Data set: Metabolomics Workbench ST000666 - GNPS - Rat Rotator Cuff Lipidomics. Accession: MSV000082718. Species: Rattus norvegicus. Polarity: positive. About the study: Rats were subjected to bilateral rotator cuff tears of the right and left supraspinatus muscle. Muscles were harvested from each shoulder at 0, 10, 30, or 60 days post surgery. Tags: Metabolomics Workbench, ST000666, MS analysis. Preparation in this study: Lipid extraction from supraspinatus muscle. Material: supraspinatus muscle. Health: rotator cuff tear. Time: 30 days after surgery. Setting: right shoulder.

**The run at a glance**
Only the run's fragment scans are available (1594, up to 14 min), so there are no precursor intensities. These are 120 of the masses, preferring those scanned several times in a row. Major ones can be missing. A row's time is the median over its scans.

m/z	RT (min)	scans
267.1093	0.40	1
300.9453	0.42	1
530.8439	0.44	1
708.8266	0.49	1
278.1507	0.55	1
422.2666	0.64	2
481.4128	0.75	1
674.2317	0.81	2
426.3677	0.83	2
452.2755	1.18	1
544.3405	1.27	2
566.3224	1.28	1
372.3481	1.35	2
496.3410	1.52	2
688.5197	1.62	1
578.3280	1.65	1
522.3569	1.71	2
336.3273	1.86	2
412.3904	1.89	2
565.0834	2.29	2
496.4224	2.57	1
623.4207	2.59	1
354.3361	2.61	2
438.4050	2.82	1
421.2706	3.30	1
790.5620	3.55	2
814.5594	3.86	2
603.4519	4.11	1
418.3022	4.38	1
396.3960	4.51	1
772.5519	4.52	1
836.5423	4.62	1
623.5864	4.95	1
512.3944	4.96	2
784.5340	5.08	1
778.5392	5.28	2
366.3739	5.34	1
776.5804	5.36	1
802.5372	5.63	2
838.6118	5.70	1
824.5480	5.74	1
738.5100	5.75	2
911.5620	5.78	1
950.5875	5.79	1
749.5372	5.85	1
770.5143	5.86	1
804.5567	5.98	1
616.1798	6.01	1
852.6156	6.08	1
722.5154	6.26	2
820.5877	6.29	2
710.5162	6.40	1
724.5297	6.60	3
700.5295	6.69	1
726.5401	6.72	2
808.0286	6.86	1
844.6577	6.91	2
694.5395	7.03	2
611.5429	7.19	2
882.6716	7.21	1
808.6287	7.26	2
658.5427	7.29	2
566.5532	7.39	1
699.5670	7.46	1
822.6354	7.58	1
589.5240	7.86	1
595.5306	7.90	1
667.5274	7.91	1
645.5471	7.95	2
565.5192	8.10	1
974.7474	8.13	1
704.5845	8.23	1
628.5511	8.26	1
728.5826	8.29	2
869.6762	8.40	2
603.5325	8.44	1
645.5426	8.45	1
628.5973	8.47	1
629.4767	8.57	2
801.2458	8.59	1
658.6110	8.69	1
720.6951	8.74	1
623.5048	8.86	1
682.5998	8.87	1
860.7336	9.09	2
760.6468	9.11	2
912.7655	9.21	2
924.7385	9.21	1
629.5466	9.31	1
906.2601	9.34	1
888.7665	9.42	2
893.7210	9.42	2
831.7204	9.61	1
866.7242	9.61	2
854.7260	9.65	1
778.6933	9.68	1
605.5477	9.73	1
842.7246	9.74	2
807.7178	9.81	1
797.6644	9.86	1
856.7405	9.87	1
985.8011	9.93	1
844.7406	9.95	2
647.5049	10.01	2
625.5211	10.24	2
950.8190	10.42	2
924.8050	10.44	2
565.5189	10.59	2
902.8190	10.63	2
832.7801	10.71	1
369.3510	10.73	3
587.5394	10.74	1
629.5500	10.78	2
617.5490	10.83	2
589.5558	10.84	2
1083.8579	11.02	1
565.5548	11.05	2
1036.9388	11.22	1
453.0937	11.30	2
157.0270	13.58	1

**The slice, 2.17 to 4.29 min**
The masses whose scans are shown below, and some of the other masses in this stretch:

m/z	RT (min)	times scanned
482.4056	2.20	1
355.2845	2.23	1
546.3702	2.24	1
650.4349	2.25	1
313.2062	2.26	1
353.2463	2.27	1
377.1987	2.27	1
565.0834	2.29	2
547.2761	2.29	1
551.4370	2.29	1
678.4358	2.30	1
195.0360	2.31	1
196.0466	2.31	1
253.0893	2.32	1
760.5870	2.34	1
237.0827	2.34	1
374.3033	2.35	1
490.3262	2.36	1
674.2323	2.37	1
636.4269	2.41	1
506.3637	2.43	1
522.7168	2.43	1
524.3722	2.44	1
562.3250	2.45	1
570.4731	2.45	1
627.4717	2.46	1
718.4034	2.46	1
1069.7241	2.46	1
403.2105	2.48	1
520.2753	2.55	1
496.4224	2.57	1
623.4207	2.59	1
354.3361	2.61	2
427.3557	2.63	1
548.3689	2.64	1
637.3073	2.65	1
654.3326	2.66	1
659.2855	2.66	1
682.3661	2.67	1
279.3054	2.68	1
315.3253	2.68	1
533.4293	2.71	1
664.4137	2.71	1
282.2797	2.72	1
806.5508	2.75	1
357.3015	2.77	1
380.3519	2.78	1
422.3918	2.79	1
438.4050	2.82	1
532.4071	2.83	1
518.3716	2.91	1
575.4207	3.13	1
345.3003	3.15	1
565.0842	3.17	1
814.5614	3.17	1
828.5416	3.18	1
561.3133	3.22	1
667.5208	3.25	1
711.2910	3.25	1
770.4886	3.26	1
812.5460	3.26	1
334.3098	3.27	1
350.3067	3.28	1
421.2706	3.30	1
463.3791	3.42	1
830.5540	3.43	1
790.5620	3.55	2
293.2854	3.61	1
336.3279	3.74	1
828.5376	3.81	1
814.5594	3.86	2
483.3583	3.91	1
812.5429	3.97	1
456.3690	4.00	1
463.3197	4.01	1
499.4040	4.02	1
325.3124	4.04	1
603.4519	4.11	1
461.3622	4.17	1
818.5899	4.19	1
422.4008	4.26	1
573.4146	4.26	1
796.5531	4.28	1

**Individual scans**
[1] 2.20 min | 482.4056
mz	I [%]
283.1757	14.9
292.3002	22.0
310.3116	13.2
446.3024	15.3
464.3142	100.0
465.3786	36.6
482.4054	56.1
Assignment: Ion formula probably C25H56NO7+. Some main peaks are unassigned, so the spectrum may be mixed.

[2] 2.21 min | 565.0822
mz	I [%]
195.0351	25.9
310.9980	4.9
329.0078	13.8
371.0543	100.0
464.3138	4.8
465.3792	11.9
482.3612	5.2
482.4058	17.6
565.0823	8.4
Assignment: Candidate ion formulas, none certain: C16H27N2O16P2+ 0.13.

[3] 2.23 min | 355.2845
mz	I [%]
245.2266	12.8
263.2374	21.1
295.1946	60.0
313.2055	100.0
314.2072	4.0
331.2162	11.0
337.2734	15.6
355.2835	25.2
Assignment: Ion formula probably C21H39O4+. Some main peaks are unassigned, so the spectrum may be mixed.

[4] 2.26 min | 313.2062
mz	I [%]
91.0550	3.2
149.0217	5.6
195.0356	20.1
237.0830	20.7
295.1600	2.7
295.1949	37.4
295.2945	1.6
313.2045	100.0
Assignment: Mass differences fit H2O to 295.1949. Low-mass fragments fit 91.0550 C7H7+.

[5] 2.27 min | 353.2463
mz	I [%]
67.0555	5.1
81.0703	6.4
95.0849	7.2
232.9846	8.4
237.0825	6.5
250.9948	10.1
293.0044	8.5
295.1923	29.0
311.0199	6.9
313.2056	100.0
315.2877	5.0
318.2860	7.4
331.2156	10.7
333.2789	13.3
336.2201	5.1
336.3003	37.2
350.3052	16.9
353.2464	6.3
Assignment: Low-mass fragments fit 95.0849 C7H11+, 81.0703 C6H9+.

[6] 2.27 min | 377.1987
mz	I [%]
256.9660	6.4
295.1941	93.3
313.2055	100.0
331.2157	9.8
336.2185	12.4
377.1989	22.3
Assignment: Candidate ion formulas, none certain: C20H30N2O3P+ 0.09.

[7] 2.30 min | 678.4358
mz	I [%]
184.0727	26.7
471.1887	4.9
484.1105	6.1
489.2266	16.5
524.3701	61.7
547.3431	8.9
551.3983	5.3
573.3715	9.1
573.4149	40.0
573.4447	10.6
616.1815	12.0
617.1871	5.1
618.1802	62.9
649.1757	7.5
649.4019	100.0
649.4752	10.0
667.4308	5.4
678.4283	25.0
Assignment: Ion formula probably C34H65NO10P+.

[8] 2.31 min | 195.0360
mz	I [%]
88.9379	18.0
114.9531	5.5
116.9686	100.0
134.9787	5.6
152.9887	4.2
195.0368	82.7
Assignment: Likely inorganic or metal-containing ion.

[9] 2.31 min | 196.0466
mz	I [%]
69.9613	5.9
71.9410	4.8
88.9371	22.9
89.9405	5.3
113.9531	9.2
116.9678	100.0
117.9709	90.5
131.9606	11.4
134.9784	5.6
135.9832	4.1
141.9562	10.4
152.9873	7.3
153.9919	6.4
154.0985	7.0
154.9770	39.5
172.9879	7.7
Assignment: Likely inorganic or metal-containing ion.

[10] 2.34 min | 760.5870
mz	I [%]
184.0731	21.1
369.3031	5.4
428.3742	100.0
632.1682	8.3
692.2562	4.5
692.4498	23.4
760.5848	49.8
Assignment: Likely the lipid PC 34:1 (C42H82NO8P, [M+H]+).
Peak formulas, by exact mass: 760.5848 C42H83NO8P+ precursor; 428.3742 C25H50NO4+; 184.0731 C5H15NO4P+

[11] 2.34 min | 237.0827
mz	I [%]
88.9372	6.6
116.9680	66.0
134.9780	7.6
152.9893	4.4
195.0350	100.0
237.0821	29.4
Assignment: Likely inorganic or metal-containing ion.

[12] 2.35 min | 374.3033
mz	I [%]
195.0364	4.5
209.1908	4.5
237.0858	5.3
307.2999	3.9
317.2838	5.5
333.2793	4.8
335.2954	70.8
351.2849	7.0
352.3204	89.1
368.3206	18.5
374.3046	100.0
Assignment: Ion formula probably C22H41NNaO2+. This ion alone may not settle the call.

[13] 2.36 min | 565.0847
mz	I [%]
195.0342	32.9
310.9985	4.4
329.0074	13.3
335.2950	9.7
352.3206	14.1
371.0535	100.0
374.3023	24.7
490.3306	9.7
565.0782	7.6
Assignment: Candidate ion formulas, none certain: C16H27N2O16P2+ 0.17.

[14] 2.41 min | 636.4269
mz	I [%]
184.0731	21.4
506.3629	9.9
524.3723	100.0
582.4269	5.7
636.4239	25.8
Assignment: Candidate ion formulas, none certain: C39H58NO6+ 0.42; C32H63NO9P+ 0.11.

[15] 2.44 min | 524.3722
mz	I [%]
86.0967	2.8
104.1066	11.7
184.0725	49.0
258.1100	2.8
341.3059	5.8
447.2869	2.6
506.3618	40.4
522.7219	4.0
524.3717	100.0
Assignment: [M+H]+ of LPC 18:0, C26H54NO7P (rule-based lipid annotation).
Peak formulas, by exact mass: 524.3717 C26H55NO7P+ precursor; 506.3618 C26H53NO6P+ (H2O lost); 447.2869 C23H44O6P+; 341.3059 C21H41O3+; 258.1100 C8H21NO6P+; 184.0725 C5H15NO4P+; 104.1066 C5H14NO+; 86.0967 C5H12N+

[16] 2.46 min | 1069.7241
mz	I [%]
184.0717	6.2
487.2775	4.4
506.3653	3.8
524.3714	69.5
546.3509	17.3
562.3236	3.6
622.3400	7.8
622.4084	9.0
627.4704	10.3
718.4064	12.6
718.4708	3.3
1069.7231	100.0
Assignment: Elutes with scan 15, and together they fit one molecule, C26H54NO7P, as [M+H]+ there and [2M+Na]+ here. So this ion is probably C52H108N2NaO14P2+.

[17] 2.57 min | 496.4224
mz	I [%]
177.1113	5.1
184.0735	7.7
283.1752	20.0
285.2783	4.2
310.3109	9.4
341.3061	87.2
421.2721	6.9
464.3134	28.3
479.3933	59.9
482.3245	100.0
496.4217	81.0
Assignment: Ion formula C26H58NO7+; adduct and structure open. A better scan would help confirm this. Some main peaks are unassigned, so the spectrum may be mixed.

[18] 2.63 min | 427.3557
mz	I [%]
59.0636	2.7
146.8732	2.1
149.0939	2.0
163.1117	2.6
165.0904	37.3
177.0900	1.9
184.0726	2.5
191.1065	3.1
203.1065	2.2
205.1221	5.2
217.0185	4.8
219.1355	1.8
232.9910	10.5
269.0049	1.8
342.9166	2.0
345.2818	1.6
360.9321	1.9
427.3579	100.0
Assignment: Candidate ion formulas, none certain: C24H47N2O4+ 0.46.

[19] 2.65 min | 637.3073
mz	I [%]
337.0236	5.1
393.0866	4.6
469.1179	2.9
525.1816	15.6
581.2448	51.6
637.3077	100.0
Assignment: Ion formula probably C33H51O8P2+. This ion alone may not settle the call.
Peak formulas, by exact mass: 637.3077 C33H51O8P2+ precursor; 581.2448 C29H43O8P2+ (C4H8 lost); 525.1816 C25H35O8P2+; 469.1179 C21H27O8P2+; 393.0866 C15H23O8P2+; 337.0236 C11H15O8P2+

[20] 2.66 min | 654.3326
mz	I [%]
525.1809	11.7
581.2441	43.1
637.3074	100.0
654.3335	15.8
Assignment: [M+NH4]+ of C33H50O8P2; best candidate, uncertain: CC(C)(C)c1ccc(OP2(=O)OCC3(CO2)COP(=O)(Oc2ccc(C(C)(C)C)cc2C(C)(C)C)OC3)c(C(C)(C)C)c1.
Peak formulas, by exact mass: 654.3335 C33H54NO8P2+ precursor; 637.3074 C33H51O8P2+ (NH3 lost); 581.2441 C29H43O8P2+ (C4H11N lost); 525.1809 C25H35O8P2+
Possible structures for C33H50O8P2 [M+NH4]+ (probability): 63% CC(C)(C)c1ccc(OP2(=O)OCC3(CO2)COP(=O)(Oc2ccc(C(C)(C)C)cc2C(C)(C)C)OC3)c(C(C)(C)C)c1; 37% not listed

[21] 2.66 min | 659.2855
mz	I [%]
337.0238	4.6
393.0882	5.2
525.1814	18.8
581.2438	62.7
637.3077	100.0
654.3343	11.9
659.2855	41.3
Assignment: Appears at about the same time as scan 20, and the two masses fit one molecule, C33H50O8P2, as [M+NH4]+ there and [M+Na]+ here. So this ion is probably C33H50NaO8P2+.

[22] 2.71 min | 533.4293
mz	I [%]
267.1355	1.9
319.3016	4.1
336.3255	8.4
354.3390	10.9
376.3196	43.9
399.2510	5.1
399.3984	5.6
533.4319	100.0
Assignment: Candidate ion formulas, none certain: C32H57N2O4+ 0.13.

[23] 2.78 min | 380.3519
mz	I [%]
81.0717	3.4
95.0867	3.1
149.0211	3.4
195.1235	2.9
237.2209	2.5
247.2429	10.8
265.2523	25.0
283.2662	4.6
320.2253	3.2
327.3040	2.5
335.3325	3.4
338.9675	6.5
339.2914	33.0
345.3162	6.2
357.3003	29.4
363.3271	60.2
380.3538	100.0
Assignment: Ion formula probably C24H46NO2+.
Peak formulas, by exact mass: 380.3538 C24H46NO2+ precursor; 363.3271 C24H43O2+ (NH3 lost); 345.3162 C24H41O+ (H2O + NH3 lost); 335.3325 C23H43O+ (CH3NO lost); 327.3040 C24H39+ (2 H2O + NH3 lost); 265.2523 C18H33O+; 247.2429 C18H31+; 237.2209 C16H29O+

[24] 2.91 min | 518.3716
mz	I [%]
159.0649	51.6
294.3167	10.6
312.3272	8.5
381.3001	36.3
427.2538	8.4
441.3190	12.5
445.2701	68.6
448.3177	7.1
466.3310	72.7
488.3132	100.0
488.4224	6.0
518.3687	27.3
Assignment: Ion formula C27H52NO8+; adduct and structure open. A better scan would help confirm this.
Peak formulas, by exact mass: 518.3687 C27H52NO8+ precursor; 466.3310 C27H46O6+•; 441.3190 C25H45O6+ (C2H7NO2 lost); 381.3001 C23H41O4+; 312.3272 C20H42NO+; 294.3167 C20H40N+; 159.0649 C7H11O4+

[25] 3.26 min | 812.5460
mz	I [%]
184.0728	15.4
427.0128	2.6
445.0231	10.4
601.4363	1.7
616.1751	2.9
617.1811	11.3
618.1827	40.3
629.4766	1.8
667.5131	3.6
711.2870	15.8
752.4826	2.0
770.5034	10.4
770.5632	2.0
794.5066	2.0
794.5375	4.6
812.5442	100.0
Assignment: Ion formula probably C44H79NO10P+.

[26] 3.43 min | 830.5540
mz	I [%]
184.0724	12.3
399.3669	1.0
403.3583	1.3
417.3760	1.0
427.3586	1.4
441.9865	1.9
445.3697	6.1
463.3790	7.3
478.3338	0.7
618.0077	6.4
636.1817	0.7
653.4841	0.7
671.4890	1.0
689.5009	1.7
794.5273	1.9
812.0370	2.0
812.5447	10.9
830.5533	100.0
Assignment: Ion formula probably C44H81NO11P+.
Peak formulas, by exact mass: 830.5533 C44H81NO11P+ precursor; 812.5447 C44H79NO10P+ (H2O lost); 463.3790 C29H51O4+; 445.3697 C29H49O3+; 427.3586 C29H47O2+; 403.3583 C27H47O2+; 184.0724 C5H15NO4P+

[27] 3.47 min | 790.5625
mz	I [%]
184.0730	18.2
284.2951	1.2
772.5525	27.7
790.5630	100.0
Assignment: Ion formula probably C42H81NO10P+.
Peak formulas, by exact mass: 790.5630 C42H81NO10P+ precursor; 772.5525 C42H79NO9P+ (H2O lost); 284.2951 C18H38NO+; 184.0730 C5H15NO4P+

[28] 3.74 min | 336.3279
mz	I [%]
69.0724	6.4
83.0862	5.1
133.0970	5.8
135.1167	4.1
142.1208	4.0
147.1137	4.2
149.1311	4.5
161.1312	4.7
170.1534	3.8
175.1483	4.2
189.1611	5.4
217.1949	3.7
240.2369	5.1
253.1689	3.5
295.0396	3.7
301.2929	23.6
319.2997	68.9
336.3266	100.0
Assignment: Ion formula probably C22H42NO+.
Peak formulas, by exact mass: 336.3266 C22H42NO+ precursor; 319.2997 C22H39O+ (NH3 lost); 175.1483 C13H19+; 170.1534 C10H20NO+; 135.1167 C10H15+; 83.0862 C6H11+

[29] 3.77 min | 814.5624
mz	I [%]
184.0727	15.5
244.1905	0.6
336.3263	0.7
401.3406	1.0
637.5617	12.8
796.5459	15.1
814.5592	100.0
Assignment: Likely formula C44H80NO10P ([M+H]+, ion C44H81NO10P+). Class: Glycerophospholipids.
Peak formulas, by exact mass: 814.5592 C44H81NO10P+ precursor; 796.5459 C44H79NO9P+ (H2O lost); 401.3406 C27H45O2+; 336.3263 C22H42NO+; 244.1905 C13H26NO3+; 184.0727 C5H15NO4P+
Possible structures (probability): 11% CCC=CCC(O)C=CC1C2CC(OO2)C1CC=CCCCC(=O)OC(COCCCCCCCCCCCCCCCC)COP(=O)([O-])OCC[N+](C)(C)C as [M+H]+; 5% p-isopgf2-pc, CCCCCCCCCCCCCCCC(=O)OCC(COP(=O)([O-])OCC[N+](C)(C)C)OC(=O)CCCC=CCC1C(O)CC(O)C1C=CC(O)CCCCC as [M+H-H2O]+; 84% not listed

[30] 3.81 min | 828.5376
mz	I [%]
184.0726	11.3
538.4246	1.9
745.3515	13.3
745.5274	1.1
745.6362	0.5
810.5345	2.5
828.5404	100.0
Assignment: Ion formula probably C44H79NO11P+.

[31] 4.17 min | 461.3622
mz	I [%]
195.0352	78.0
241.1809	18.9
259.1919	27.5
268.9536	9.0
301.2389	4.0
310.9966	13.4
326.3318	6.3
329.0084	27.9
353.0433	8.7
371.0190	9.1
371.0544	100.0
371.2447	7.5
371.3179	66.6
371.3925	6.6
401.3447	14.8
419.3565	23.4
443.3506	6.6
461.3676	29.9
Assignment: Ion formula probably C29H49O4+. This ion alone may not settle the call. Some main peaks are unassigned, so the spectrum may be mixed.

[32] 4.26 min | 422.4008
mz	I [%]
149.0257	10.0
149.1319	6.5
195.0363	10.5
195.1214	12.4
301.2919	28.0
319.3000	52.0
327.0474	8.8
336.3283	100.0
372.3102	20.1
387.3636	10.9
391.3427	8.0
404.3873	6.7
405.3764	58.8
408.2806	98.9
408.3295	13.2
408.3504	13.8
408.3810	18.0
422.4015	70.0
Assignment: Mass differences fit H2O + NH3 to 387.3636. Low-mass fragments fit 149.1319 C11H17+.

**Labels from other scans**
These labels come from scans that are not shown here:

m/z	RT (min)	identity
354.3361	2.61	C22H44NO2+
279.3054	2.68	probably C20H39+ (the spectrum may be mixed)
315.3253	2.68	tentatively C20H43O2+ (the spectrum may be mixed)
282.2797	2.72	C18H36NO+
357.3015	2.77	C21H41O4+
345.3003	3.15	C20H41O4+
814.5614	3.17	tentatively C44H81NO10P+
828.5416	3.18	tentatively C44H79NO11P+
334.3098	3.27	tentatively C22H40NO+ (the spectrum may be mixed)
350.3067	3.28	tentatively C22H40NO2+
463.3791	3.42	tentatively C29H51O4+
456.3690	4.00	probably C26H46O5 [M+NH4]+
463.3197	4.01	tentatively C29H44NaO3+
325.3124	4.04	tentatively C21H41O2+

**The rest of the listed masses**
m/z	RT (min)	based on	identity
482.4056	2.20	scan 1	tentatively C25H56NO7+ (the spectrum may be mixed)
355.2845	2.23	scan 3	tentatively C21H39O4+ (the spectrum may be mixed)
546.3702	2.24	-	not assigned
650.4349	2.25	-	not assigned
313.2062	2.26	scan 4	not assigned
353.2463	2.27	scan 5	not assigned
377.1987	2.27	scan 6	not assigned
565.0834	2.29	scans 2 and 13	not assigned
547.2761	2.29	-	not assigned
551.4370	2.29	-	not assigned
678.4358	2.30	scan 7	tentatively C34H65NO10P+
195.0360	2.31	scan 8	probably an inorganic or metal-containing ion
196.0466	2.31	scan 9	probably an inorganic or metal-containing ion
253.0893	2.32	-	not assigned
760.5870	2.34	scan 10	likely PC 34:1, C42H82NO8P [M+H]+
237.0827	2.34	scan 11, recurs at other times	probably an inorganic or metal-containing ion (perhaps background, or a peak's tail)
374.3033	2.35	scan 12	tentatively C22H41NNaO2+
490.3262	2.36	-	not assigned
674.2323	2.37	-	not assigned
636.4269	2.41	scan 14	not assigned
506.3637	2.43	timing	probably [M+H-H2O]+ of the molecule that gives 524.3722 (LPC 18:0)
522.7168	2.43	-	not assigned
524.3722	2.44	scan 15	LPC 18:0, C26H54NO7P [M+H]+
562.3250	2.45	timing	probably [M+K]+ of the molecule that gives 524.3722 (LPC 18:0)
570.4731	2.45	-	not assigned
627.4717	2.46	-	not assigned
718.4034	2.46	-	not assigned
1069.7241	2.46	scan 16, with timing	probably [2M+Na]+ of the molecule that gives 524.3722 (LPC 18:0)
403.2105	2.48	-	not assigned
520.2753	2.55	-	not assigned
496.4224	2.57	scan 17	probably C26H58NO7+ (the spectrum may be mixed)
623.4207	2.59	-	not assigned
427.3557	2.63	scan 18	not assigned
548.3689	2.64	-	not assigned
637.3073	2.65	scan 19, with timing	probably [M+H]+ of the molecule that gives 654.3326 (C33H50O8P2), usually a lab contaminant
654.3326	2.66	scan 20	tentatively CC(C)(C)c1ccc(OP2(=O)OCC3(CO2)COP(=O)(Oc2ccc(C(C)(C)C)cc2C(C)(C)C)OC3)c(C(C)(C)C)c1, C33H50O8P2 [M+NH4]+, usually a lab contaminant
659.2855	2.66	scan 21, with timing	probably [M+Na]+ of the molecule that gives 654.3326 (C33H50O8P2), usually a lab contaminant
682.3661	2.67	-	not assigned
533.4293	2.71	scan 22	not assigned
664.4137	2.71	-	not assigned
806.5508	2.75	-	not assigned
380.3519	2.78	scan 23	tentatively C24H46NO2+
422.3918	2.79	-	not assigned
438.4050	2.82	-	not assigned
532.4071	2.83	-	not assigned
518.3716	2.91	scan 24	probably C27H52NO8+
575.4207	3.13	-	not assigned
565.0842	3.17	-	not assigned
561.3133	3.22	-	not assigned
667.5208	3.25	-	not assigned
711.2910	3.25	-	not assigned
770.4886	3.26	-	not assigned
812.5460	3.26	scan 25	tentatively C44H79NO10P+
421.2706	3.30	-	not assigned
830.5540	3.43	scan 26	tentatively C44H81NO11P+
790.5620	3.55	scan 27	tentatively C42H81NO10P+
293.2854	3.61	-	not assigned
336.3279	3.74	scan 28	tentatively C22H42NO+
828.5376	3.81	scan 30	tentatively C44H79NO11P+
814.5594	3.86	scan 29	probably C44H80NO10P [M+H]+
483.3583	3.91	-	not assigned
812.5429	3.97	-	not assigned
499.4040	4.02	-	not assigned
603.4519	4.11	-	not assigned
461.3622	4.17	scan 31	tentatively C29H49O4+ (the spectrum may be mixed)
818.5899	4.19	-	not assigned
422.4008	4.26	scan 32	not assigned
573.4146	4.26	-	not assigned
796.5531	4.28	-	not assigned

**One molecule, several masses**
- At 2.44 min, 4 masses probably come from one molecule, LPC 18:0 (C26H54NO7P): 524.3722 [M+H]+, 562.3250 [M+K]+, 506.3637 [M+H-H2O]+ and 1069.7241 [2M+Na]+.
- At 2.66 min, 3 masses probably come from one molecule, tentatively CC(C)(C)c1ccc(OP2(=O)OCC3(CO2)COP(=O)(Oc2ccc(C(C)(C)C)cc2C(C)(C)C)OC3)c(C(C)(C)C)c1 (C33H50O8P2), usually a lab contaminant: 654.3326 [M+NH4]+, 637.3073 [M+H]+ and 659.2855 [M+Na]+.